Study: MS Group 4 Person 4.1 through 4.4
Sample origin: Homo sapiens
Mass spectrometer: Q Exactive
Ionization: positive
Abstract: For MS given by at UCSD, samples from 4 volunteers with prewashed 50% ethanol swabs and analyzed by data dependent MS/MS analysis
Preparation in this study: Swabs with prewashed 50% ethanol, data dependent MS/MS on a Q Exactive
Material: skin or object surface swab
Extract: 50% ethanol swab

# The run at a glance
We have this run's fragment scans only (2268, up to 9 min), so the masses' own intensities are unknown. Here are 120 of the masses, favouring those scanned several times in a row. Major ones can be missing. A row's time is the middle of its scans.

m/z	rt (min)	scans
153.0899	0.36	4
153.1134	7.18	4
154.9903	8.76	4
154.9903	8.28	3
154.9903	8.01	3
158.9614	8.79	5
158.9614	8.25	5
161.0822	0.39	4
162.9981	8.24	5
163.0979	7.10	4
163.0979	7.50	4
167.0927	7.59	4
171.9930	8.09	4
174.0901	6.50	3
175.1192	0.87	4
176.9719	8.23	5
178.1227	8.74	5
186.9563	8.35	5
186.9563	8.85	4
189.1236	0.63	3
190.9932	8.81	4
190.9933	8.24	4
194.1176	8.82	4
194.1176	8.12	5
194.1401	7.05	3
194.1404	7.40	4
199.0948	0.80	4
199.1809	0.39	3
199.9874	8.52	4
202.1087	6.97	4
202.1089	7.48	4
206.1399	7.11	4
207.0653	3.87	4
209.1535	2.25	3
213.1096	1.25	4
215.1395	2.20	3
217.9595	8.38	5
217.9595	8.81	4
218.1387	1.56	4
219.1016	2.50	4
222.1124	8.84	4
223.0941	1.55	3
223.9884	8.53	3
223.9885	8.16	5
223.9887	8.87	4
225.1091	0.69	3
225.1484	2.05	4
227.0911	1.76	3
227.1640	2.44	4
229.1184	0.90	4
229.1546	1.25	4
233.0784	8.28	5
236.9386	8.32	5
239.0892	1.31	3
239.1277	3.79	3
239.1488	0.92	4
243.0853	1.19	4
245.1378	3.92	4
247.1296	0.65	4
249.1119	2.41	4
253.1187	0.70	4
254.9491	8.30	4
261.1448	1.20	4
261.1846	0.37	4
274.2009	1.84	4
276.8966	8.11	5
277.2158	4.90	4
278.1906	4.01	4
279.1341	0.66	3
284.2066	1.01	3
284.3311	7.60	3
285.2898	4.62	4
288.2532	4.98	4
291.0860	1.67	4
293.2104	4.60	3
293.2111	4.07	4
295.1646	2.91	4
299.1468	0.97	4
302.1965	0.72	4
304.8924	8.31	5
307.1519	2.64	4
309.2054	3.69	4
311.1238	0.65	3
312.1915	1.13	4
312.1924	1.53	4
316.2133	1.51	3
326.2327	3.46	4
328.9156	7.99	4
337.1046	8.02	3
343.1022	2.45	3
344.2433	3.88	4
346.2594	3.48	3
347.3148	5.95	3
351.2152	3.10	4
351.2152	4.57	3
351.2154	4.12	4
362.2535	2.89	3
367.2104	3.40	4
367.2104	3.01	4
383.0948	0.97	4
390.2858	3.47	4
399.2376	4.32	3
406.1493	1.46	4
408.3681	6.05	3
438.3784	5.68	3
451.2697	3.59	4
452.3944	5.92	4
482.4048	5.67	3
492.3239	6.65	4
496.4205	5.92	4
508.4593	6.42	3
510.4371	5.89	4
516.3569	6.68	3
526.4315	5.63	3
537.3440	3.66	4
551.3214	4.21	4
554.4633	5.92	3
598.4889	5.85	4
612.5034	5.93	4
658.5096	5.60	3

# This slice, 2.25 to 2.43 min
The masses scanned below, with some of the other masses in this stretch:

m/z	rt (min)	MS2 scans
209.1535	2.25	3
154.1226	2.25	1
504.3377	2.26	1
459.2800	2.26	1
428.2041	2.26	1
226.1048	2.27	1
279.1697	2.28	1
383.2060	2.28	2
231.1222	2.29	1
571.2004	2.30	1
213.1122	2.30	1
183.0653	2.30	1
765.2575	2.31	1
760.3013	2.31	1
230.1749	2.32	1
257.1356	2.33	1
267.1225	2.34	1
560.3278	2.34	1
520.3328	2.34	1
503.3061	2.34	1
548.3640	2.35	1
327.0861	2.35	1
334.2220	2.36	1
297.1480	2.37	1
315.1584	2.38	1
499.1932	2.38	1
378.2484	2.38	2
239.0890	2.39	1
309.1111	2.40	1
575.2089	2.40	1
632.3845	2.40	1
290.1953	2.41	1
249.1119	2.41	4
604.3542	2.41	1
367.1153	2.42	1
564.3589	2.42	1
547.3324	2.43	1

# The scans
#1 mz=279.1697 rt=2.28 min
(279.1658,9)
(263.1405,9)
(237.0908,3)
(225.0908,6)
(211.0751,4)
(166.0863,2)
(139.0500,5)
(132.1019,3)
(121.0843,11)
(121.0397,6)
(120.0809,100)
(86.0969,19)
Formula C15H22N2O3, ion [M+H]+. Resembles H-Phe-Leu-OH (CC(C)CC(NC(=O)C(N)Cc1ccccc1)C(=O)O) but not peak for peak; possibly an isomer. Alternative with the same formula: Phenylalanylisoleucine (CCC(C)C(NC(=O)C(N)Cc1ccccc1)C(=O)O).
Fragment ions: 86.0969 C5H12N+ loss of C10H11NO3 | 120.0809 C8H10N+ loss of C7H13NO3 | 132.1019 C6H14NO2+ loss of C9H9NO

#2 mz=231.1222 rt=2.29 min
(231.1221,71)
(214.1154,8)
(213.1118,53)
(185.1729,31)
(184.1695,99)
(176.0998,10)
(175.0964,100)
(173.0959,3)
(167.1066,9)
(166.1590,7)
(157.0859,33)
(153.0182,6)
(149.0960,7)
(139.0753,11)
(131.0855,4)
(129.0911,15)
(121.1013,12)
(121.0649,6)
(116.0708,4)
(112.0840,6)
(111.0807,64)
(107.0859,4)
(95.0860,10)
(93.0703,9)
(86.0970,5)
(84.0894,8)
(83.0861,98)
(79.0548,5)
Ion formula probably C11H19O5+.
Fragment ions: 79.0548 C6H7+ loss of C5H12O5 | 83.0861 C6H11+ loss of C5H8O5 | 93.0703 C7H9+ loss of C4H10O5 | 95.0860 C7H11+ loss of C4H8O5 | 107.0859 C8H11+ loss of C3H8O5 | 111.0807 C7H11O+ loss of C4H8O4 | 121.0649 C8H9O+ | 121.1013 C9H13+ loss of C2H6O5 | 129.0911 C7H13O2+ loss of C4H6O3 | 139.0753 C8H11O2+ loss of C3H8O3 | 149.0960 C10H13O+ | 157.0859 C8H13O3+ loss of C3H6O2 | 167.1066 C10H15O2+ loss of CH2O2 + H2O | 175.0964 C8H15O4+ loss of C3H4O | 213.1118 C11H17O4+ loss of H2O | 231.1221 precursor

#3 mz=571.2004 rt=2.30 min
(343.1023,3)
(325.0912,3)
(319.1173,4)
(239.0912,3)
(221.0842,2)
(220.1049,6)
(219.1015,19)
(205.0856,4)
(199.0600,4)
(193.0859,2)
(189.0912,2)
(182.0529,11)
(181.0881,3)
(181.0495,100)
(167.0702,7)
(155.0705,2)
C26H35O14+; most likely C26H34O14 as [M+H]+. No structure assigned.
Fragment ions: 167.0702 C9H11O3+ | 181.0495 C9H9O4+ | 199.0600 C9H11O5+ | 219.1015 C13H15O3+

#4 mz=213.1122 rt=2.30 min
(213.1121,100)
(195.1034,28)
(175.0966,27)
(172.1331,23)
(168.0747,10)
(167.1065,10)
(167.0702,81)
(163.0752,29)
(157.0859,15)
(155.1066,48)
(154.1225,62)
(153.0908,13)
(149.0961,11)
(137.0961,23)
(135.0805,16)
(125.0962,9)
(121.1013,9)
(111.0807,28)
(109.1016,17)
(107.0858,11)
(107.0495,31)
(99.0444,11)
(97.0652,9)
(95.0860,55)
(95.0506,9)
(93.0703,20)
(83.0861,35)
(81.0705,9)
C11H17O4+; most likely C11H16O4 as [M+H]+. No structure assigned.
Fragment ions: 81.0705 C6H9+ loss of C5H8O4 | 83.0861 C6H11+ loss of C5H6O4 | 93.0703 C7H9+ loss of C4H8O4 | 95.0860 C7H11+ loss of C4H6O4 | 97.0652 C6H9O+ loss of C5H8O3 | 99.0444 C5H7O2+ loss of C6H10O2 | 107.0495 C7H7O+ loss of C4H10O3 | 107.0858 C8H11+ loss of C3H6O4 | 109.1016 C8H13+ loss of C3H4O4 | 111.0807 C7H11O+ loss of C4H6O3 | 121.1013 C9H13+ loss of C2H4O4 | 125.0962 C8H13O+ loss of C3H4O3 | 135.0805 C9H11O+ loss of C2H6O3 | 137.0961 C9H13O+ loss of C2H4O3 | 149.0961 C10H13O+ loss of CH2O2 + H2O | 153.0908 C9H13O2+ loss of C2H4O2 | 155.1066 C9H15O2+ loss of C2H2O2 | 157.0859 C8H13O3+ loss of C3H4O | 163.0752 C10H11O2+ | 167.0702 C9H11O3+ loss of C2H6O | 167.1065 C10H15O2+ loss of CH2O2 | 175.0966 C8H15O4+ loss of C3H2 | 213.1121 precursor
Ranked candidates for C11H16O4 [M+H]+: 4-(3-hydroxypropyl)-2,6-dimethoxyphenol, COc1cc(CCCO)cc(OC)c1O 0.15 | something else 0.85

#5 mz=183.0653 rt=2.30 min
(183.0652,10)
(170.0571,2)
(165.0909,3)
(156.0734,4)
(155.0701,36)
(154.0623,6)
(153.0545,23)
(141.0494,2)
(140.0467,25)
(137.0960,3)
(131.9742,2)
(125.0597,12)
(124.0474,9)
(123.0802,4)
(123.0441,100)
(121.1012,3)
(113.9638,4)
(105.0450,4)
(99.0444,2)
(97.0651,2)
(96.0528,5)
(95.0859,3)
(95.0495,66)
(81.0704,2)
C9H11O4+; most likely C9H10O4 as [M+H]+. No structure assigned.
Fragment ions: 95.0495 C6H7O+ loss of C3H4O3 | 123.0441 C7H7O2+ loss of C2H4O2 | 125.0597 C7H9O2+ loss of C2H2O2 | 140.0467 C7H8O3+• | 153.0545 C8H9O3+ loss of CH2O | 155.0701 C8H11O3+ loss of CO | 183.0652 precursor
Ranked candidates for C9H10O4 [M+H]+: Syringaldehyde, COc1cc(C=O)cc(OC)c1O 0.29 | 5-hydroxy-2,4-dimethoxybenzaldehyde, COc1cc(OC)c(C=O)cc1O 0.03 | 4-hydroxy-2,5-dimethoxybenzaldehyde, COc1cc(C=O)c(OC)cc1O 0.03 | something else 0.65

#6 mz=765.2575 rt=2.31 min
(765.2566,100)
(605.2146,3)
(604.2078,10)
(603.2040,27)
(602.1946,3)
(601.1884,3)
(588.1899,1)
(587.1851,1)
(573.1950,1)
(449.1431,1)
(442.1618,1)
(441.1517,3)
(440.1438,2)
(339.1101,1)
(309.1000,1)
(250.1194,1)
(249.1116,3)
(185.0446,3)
Putatively Eleutheroside E (C34H46O18, [M+Na]+): COc1cc(C2OCC3C(c4cc(OC)c(OC5OC(CO)C(O)C(O)C5O)c(OC)c4)OCC23)cc(OC)c1OC1OC(CO)C(O)C(O)C1O Isomers are not excluded.
Fragment ions: 185.0446 C8H9O5+ | 441.1517 C22H26NaO8+ | 601.1884 C28H34NaO13+ loss of C6H12O5 | 602.1946 C28H35NaO13+• | 603.2040 C28H36NaO13+ loss of C6H10O5 | 765.2566 precursor

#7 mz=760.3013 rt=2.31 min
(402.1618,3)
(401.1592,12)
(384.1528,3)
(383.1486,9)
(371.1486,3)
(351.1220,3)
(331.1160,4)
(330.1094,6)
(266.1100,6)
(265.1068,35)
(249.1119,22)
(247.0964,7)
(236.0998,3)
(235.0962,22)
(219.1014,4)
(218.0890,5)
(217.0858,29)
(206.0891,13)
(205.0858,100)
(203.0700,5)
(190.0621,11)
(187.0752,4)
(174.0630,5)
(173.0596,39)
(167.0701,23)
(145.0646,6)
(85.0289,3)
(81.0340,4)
Comes out with scan 6, and the two masses fit one molecule, C34H46O18, as [M+Na]+ there and [M+NH4]+ here. [M+NH4]+ of Eleutheroside E (C34H46O18); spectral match. COc1cc(C2OCC3C(c4cc(OC)c(OC5OC(CO)C(O)C(O)C5O)c(OC)c4)OCC23)cc(OC)c1OC1OC(CO)C(O)C(O)C1O Isomers are not excluded.
Fragment ions: 81.0340 C5H5O+ | 85.0289 C4H5O2+ | 145.0646 C10H9O+ | 167.0701 C9H11O3+ | 173.0596 C11H9O2+ | 187.0752 C12H11O2+ | 190.0621 C11H10O3+• | 203.0700 C12H11O3+ | 205.0858 C12H13O3+ | 217.0858 C13H13O3+ | 219.1014 C13H15O3+ | 235.0962 C13H15O4+ | 247.0964 C14H15O4+ | 265.1068 C14H17O5+ | 351.1220 C21H19O5+ | 371.1486 C21H23O6+ | 383.1486 C22H23O6+ | 401.1592 C22H25O7+

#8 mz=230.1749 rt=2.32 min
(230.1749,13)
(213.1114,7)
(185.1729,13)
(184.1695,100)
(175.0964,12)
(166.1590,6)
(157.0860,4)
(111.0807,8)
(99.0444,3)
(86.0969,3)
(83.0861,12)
C12H24NO3+; most likely C12H23NO3 as [M+H]+. No structure assigned.
Fragment ions: 83.0861 C6H11+ loss of C6H13NO3 | 111.0807 C7H11O+ loss of C5H13NO2 | 166.1590 C11H20N+ loss of CH2O2 + H2O | 184.1695 C11H22NO+ loss of CH2O2 | 230.1749 precursor

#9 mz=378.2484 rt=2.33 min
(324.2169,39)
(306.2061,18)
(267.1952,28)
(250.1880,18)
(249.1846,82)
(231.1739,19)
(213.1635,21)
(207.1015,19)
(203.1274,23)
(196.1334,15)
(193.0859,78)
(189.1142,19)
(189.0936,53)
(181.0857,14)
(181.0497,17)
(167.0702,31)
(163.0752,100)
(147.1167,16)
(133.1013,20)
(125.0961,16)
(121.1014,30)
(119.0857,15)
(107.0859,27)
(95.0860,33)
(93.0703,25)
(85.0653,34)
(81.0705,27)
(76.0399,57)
C18H36NO7+; most likely C18H35NO7 as [M+H]+. No structure assigned. A better scan would help confirm this.
Fragment ions: 76.0399 C2H6NO2+ | 81.0705 C6H9+ | 85.0653 C5H9O+ | 93.0703 C7H9+ | 95.0860 C7H11+ | 107.0859 C8H11+ | 119.0857 C9H11+ | 121.1014 C9H13+ | 125.0961 C8H13O+ | 133.1013 C10H13+ | 147.1167 C11H15+ | 163.0752 C10H11O2+ | 167.0702 C9H11O3+ | 181.0497 C9H9O4+ | 181.0857 C10H13O3+ | 189.1142 C12H15NO+• | 193.0859 C11H13O3+ | 196.1334 C11H18NO2+ | 203.1274 C10H19O4+ loss of C8H17NO3 | 207.1015 C12H15O3+ | 213.1635 C16H21+ | 231.1739 C16H23O+ | 249.1846 C16H25O2+ | 267.1952 C16H27O3+ | 306.2061 C18H28NO3+ | 324.2169 C18H30NO4+ loss of 3 H2O

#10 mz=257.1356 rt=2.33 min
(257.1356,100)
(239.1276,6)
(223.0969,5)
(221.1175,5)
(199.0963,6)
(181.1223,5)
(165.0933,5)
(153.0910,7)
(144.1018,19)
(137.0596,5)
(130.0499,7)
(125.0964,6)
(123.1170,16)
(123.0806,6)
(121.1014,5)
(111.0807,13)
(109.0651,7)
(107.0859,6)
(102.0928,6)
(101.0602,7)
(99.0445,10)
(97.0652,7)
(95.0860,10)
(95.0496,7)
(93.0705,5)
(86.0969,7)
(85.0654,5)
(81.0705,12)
Low-mass fragments fit 121.1014 C9H13+, 107.0859 C8H11+, 101.0602 C5H9O2+, 95.0860 C7H11+, 93.0705 C7H9+, 85.0654 C5H9O+, 81.0705 C6H9+. Formula: undetermined. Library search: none.

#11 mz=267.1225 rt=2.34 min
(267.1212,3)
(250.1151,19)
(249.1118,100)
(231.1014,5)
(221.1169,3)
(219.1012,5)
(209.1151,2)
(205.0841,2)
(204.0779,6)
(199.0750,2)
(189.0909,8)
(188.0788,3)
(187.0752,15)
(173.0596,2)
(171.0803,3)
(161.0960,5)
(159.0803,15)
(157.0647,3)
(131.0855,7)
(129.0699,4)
C14H19O5+; most likely C14H18O5 as [M+H]+. No structure assigned.
Fragment ions: 131.0855 C10H11+ loss of C4H8O5 | 159.0803 C11H11O+ loss of C3H8O4 | 161.0960 C11H13O+ loss of C3H6O4 | 187.0752 C12H11O2+ | 189.0909 C12H13O2+ loss of C2H6O3 | 219.1012 C13H15O3+ loss of CH4O2 | 231.1014 C14H15O3+ loss of 2 H2O | 249.1118 C14H17O4+ loss of H2O | 267.1212 precursor

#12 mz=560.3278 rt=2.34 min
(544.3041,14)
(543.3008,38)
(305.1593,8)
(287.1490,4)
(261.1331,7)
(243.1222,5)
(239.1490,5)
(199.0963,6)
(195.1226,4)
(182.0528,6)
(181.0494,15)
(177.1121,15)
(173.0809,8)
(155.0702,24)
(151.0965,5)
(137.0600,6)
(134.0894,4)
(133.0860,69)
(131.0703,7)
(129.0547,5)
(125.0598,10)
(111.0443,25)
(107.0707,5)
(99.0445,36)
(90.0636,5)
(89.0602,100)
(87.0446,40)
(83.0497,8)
C24H50NO13+; most likely C24H46O13 as [M+NH4]+. No structure assigned.
Fragment ions: 83.0497 C5H7O+ | 87.0446 C4H7O2+ | 89.0602 C4H9O2+ | 99.0445 C5H7O2+ | 107.0707 C4H11O3+ | 111.0443 C6H7O2+ | 125.0598 C7H9O2+ | 129.0547 C6H9O3+ | 131.0703 C6H11O3+ | 133.0860 C6H13O3+ | 137.0600 C8H9O2+ | 151.0965 C6H15O4+ | 155.0702 C8H11O3+ | 173.0809 C8H13O4+ | 177.1121 C8H17O4+ | 181.0494 C9H9O4+ | 195.1226 C8H19O5+ | 199.0963 C10H15O4+ | 239.1490 C10H23O6+ | 243.1222 C12H19O5+ | 261.1331 C12H21O6+ | 287.1490 C14H23O6+ | 305.1593 C14H25O7+ | 543.3008 C24H47O13+ loss of NH3

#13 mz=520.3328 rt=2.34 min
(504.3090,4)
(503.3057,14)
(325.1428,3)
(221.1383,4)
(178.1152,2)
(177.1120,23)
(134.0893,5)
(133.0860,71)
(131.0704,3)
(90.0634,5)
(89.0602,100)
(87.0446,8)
Level 2: undecaethylene glycol | C22H46O12 | [M+NH4]+ | OCCOCCOCCOCCOCCOCCOCCOCCOCCOCCOCCO.
Fragment ions: 87.0446 C4H7O2+ | 89.0602 C4H9O2+ (*CCOCCO) | 131.0704 C6H11O3+ | 133.0860 C6H13O3+ (*CCOCCOCCO) | 177.1120 C8H17O4+ (*CCOCCOCCOCCO) | 221.1383 C10H21O5+ (*CCOCCOCCOCCOCCO) | 503.3057 C22H47O12+ loss of NH3

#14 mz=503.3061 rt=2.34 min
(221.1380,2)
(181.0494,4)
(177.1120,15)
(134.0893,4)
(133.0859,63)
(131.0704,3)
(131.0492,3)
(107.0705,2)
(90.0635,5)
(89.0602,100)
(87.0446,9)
Elutes with scan 13, and together they fit one molecule, C22H46O12, as [M+NH4]+ there and [M+H]+ here. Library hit: undecaethylene glycol; C22H46O12; [M+H]+; C(COCCOCCOCCOCCOCCOCCOCCO)OCCOCCOCCO.
Fragment ions: 87.0446 C4H7O2+ | 89.0602 C4H9O2+ (*CCOCCO) | 107.0705 C4H11O3+ (*OCCOCCO) | 131.0704 C6H11O3+ | 133.0859 C6H13O3+ (*CCOCCOCCO) | 177.1120 C8H17O4+ (*CCOCCOCCOCCO) | 221.1380 C10H21O5+ (*CCOCCOCCOCCOCCO)

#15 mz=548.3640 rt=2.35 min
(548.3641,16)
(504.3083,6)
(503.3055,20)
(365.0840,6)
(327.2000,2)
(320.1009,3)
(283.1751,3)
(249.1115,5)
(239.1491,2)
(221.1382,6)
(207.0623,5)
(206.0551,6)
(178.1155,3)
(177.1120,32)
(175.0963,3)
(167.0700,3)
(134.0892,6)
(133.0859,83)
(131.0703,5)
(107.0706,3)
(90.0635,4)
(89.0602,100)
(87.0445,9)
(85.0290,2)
C24H54NO12+; most likely C24H50O12 as [M+NH4]+. No structure assigned. Class: Organooxygen compounds.
Fragment ions: 87.0445 C4H7O2+ | 89.0602 C4H9O2+ | 131.0703 C6H11O3+ | 133.0859 C6H13O3+ | 177.1120 C8H17O4+ | 221.1382 C10H21O5+ | 249.1115 C14H17O4+ | 503.3055 C22H47O12+ loss of C2H7N | 548.3641 precursor
Ranked candidates for C24H50O12 [M+NH4]+: CCOCCOCCOCCOCCOCCOCCOCCOCCOCCOCCOCCO (in silico) 0.13 | something else 0.87

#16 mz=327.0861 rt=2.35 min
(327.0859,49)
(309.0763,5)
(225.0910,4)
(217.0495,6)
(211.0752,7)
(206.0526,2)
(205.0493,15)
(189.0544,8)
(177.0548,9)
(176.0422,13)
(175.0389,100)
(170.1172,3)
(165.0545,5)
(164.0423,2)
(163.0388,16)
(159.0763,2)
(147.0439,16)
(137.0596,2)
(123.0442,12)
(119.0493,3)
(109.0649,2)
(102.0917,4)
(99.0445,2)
Ion formula C18H15O6+; adduct and structure open.
Fragment ions: 123.0442 C7H7O2+ | 147.0439 C9H7O2+ loss of C9H8O4 | 163.0388 C9H7O3+ loss of C9H8O3 | 165.0545 C9H9O3+ loss of C9H6O3 | 175.0389 C10H7O3+ loss of C8H8O3 | 177.0548 C10H9O3+ loss of C8H6O3 | 189.0544 C11H9O3+ loss of C7H6O3 | 205.0493 C11H9O4+ loss of C7H6O2 | 211.0752 C14H11O2+ loss of C4H4O4 | 217.0495 C12H9O4+ loss of C6H6O2 | 225.0910 C15H13O2+ loss of C3H2O4 | 309.0763 C18H13O5+ loss of H2O | 327.0859 precursor

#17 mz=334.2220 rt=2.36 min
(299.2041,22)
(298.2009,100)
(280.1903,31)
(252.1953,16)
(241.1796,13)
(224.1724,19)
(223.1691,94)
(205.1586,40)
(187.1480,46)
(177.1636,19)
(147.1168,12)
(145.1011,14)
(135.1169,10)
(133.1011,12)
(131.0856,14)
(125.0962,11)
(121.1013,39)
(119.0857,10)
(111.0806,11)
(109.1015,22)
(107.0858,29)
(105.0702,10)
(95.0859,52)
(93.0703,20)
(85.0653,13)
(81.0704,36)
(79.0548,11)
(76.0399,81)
C16H32NO6+; most likely C16H31NO6 as [M+H]+. No structure assigned.
Fragment ions: 76.0399 C2H6NO2+ | 79.0548 C6H7+ | 81.0704 C6H9+ | 85.0653 C5H9O+ | 93.0703 C7H9+ | 95.0859 C7H11+ | 105.0702 C8H9+ | 107.0858 C8H11+ | 109.1015 C8H13+ | 111.0806 C7H11O+ | 119.0857 C9H11+ | 121.1013 C9H13+ | 125.0962 C8H13O+ | 131.0856 C10H11+ | 133.1011 C10H13+ | 135.1169 C10H15+ | 145.1011 C11H13+ | 147.1168 C11H15+ | 177.1636 C13H21+ | 187.1480 C14H19+ | 205.1586 C14H21O+ | 223.1691 C14H23O2+ | 241.1796 C14H25O3+ loss of C2H7NO3 | 252.1953 C15H26NO2+ | 280.1903 C16H26NO3+ loss of 3 H2O | 298.2009 C16H28NO4+ loss of 2 H2O
Ranked candidates for C16H31NO6 [M+H]+: O=C(O)CNC(=O)CCCCCCCC(O)C(O)CCCCO (in silico) 0.13 | something else 0.87

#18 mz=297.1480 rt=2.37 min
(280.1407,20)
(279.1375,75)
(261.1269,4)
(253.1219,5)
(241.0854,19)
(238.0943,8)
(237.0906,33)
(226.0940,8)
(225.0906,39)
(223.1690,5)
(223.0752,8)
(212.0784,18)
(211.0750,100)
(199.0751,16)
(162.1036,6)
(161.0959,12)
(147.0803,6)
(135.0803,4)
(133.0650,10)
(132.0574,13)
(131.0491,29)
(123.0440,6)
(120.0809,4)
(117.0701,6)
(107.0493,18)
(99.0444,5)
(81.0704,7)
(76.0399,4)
Ion formula C19H21O3+; adduct and structure open.
Fragment ions: 81.0704 C6H9+ | 99.0444 C5H7O2+ loss of C14H14O | 107.0493 C7H7O+ loss of C12H14O2 | 117.0701 C9H9+ loss of C10H12O3 | 123.0440 C7H7O2+ loss of C12H14O | 131.0491 C9H7O+ loss of C10H14O2 | 132.0574 C9H8O+• | 133.0650 C9H9O+ loss of C10H12O2 | 135.0803 C9H11O+ loss of C10H10O2 | 147.0803 C10H11O+ loss of C9H10O2 | 161.0959 C11H13O+ loss of C8H8O2 | 199.0751 C13H11O2+ loss of C6H10O | 211.0750 C14H11O2+ loss of C5H10O | 223.0752 C15H11O2+ loss of C4H10O | 225.0906 C15H13O2+ loss of C4H8O | 237.0906 C16H13O2+ loss of C3H8O | 241.0854 C15H13O3+ loss of C4H8 | 253.1219 C17H17O2+ loss of C2H4O | 279.1375 C19H19O2+ loss of H2O

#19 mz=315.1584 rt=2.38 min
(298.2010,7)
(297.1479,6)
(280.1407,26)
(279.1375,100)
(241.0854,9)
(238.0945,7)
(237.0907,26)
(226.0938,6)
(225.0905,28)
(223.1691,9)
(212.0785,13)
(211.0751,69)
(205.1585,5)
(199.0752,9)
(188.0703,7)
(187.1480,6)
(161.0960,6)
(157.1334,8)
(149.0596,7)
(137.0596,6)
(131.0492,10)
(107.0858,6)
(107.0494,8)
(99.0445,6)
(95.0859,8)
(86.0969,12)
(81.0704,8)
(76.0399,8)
Losses from the precursor: 2 H2O to 279.1375. Low-mass fragments fit 157.1334 C8H17N2O+, 107.0858 C8H11+, 107.0494 C7H7O+, 99.0445 C5H7O2+, 95.0859 C7H11+, 86.0969 C5H12N+, 81.0704 C6H9+, 76.0399 C2H6NO2+. Formula: undetermined. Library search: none.

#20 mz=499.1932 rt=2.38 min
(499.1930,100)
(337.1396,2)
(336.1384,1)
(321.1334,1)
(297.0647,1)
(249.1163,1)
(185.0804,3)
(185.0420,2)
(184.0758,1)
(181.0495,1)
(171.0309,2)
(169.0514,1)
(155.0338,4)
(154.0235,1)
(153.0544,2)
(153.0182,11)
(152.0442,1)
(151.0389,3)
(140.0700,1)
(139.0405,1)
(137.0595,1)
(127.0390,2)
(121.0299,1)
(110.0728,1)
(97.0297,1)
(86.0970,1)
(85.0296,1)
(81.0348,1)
C25H32NaO9+; most likely C25H32O9 as [M+Na]+. No structure assigned. A better scan would help confirm this.
Fragment ions: 127.0390 C6H7O3+ | 137.0595 C8H9O2+ | 151.0389 C8H7O3+ | 153.0182 C7H5O4+ | 153.0544 C8H9O3+ | 155.0338 C7H7O4+ | 181.0495 C9H9O4+ | 185.0420 C6H10NaO5+ | 185.0804 C9H13O4+ | 321.1334 C17H21O6+ loss of C8H11NaO3 | 499.1930 precursor

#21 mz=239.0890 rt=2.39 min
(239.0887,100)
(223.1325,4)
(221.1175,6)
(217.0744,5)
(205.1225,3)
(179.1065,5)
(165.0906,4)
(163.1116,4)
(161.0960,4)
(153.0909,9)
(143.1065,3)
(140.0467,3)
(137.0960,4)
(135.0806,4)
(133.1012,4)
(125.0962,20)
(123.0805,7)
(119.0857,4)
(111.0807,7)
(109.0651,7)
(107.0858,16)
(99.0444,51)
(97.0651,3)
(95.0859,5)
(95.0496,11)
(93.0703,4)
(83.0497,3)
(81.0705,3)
C10H16NaO5+; most likely C10H16O5 as [M+Na]+. No structure assigned.
Fragment ions: 81.0705 C6H9+ loss of C4H7NaO5 | 83.0497 C5H7O+ loss of C5H9NaO4 | 93.0703 C7H9+ loss of C3H7NaO5 | 95.0496 C6H7O+ loss of C4H9NaO4 | 95.0859 C7H11+ loss of C3H5NaO5 | 97.0651 C6H9O+ loss of C4H7NaO4 | 99.0444 C5H7O2+ loss of C5H9NaO3 | 107.0858 C8H11+ loss of C2H5NaO5 | 109.0651 C7H9O+ loss of C3H7NaO4 | 111.0807 C7H11O+ loss of C3H5NaO4 | 119.0857 C9H11+ | 123.0805 C8H11O+ loss of C2H5NaO4 | 125.0962 C8H13O+ loss of C2H3NaO4 | 135.0806 C9H11O+ | 137.0960 C9H13O+ loss of CH3NaO4 | 143.1065 C8H15O2+ loss of C2HNaO3 | 153.0909 C9H13O2+ loss of CH3NaO3 | 165.0906 C10H13O2+ | 239.0887 precursor

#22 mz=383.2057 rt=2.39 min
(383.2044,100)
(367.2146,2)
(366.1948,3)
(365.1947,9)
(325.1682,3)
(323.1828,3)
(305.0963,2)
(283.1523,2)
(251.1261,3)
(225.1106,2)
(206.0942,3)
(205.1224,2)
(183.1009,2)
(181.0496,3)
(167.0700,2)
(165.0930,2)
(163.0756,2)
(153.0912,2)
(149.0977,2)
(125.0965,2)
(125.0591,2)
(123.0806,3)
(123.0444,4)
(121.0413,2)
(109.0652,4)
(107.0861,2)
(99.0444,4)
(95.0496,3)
Ion C20H31O7+; neutral C20H30O7, RDBE 6; structure open.
Fragment ions: 95.0496 C6H7O+ | 99.0444 C5H7O2+ | 107.0861 C8H11+ | 109.0652 C7H9O+ | 123.0444 C7H7O2+ | 123.0806 C8H11O+ | 125.0591 C7H9O2+ | 125.0965 C8H13O+ | 153.0912 C9H13O2+ | 163.0756 C10H11O2+ | 167.0700 C9H11O3+ | 181.0496 C9H9O4+ | 183.1009 C10H15O3+ | 205.1224 C13H17O2+ loss of C7H14O5 | 206.0942 C12H14O3+• | 365.1947 C20H29O6+ loss of H2O | 383.2044 precursor

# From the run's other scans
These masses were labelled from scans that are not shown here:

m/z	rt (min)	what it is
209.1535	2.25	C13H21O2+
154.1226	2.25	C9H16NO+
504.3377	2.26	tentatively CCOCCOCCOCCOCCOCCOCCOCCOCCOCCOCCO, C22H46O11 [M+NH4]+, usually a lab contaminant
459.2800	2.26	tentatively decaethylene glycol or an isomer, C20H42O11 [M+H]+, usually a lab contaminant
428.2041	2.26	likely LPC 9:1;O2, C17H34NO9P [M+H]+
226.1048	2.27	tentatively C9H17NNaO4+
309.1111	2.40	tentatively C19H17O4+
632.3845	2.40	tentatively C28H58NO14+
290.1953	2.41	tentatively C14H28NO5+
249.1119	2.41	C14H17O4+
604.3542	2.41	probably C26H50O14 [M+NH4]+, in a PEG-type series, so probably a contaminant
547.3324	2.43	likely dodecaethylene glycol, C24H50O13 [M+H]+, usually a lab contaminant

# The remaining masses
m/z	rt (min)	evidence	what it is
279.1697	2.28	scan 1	tentatively H-Phe-Leu-OH or an isomer, C15H22N2O3 [M+H]+
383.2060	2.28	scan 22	C20H31O7+
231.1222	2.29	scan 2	tentatively C11H19O5+
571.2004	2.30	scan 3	probably C26H34O14 [M+H]+
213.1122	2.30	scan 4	probably C11H16O4 [M+H]+
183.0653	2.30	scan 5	probably C9H10O4 [M+H]+
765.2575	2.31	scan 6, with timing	probably [M+Na]+ of the molecule that gives 760.3013 (putatively Eleutheroside E or an isomer)
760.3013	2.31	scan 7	putatively Eleutheroside E or an isomer, C34H46O18 [M+NH4]+
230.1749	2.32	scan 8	probably C12H23NO3 [M+H]+
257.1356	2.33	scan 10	no label
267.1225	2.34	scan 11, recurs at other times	probably C14H18O5 [M+H]+ (perhaps background, or a peak's tail)
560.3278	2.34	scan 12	probably C24H46O13 [M+NH4]+, in a PEG-type series, so probably a contaminant
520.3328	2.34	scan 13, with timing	probably [M+NH4]+ of the molecule that gives 503.3061 (putatively undecaethylene glycol), usually a lab contaminant
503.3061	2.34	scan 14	putatively undecaethylene glycol, C22H46O12 [M+H]+, usually a lab contaminant
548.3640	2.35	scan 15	probably C24H50O12 [M+NH4]+, in a PEG-type series, so probably a contaminant
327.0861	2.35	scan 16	C18H15O6+
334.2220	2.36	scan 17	probably C16H31NO6 [M+H]+
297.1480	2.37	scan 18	C19H21O3+
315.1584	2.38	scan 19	no label
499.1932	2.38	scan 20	probably C25H32O9 [M+Na]+
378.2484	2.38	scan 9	probably C18H35NO7 [M+H]+
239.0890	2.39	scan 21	probably C10H16O5 [M+Na]+
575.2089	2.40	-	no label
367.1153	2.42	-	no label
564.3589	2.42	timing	probably [M+NH4]+ of the molecule that gives 547.3324 (likely dodecaethylene glycol), usually a lab contaminant

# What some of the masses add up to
- At 2.31 min, 2 masses probably come from one molecule, putatively Eleutheroside E or an isomer (C34H46O18): 760.3013 [M+NH4]+ and 765.2575 [M+Na]+.
- At 2.34 min, 2 masses probably come from one molecule, putatively undecaethylene glycol (C22H46O12), usually a lab contaminant: 503.3061 [M+H]+ and 520.3328 [M+NH4]+.
- At 2.43 min, 2 masses probably come from one molecule, likely dodecaethylene glycol (C24H50O13), usually a lab contaminant: 547.3324 [M+H]+ and 564.3589 [M+NH4]+.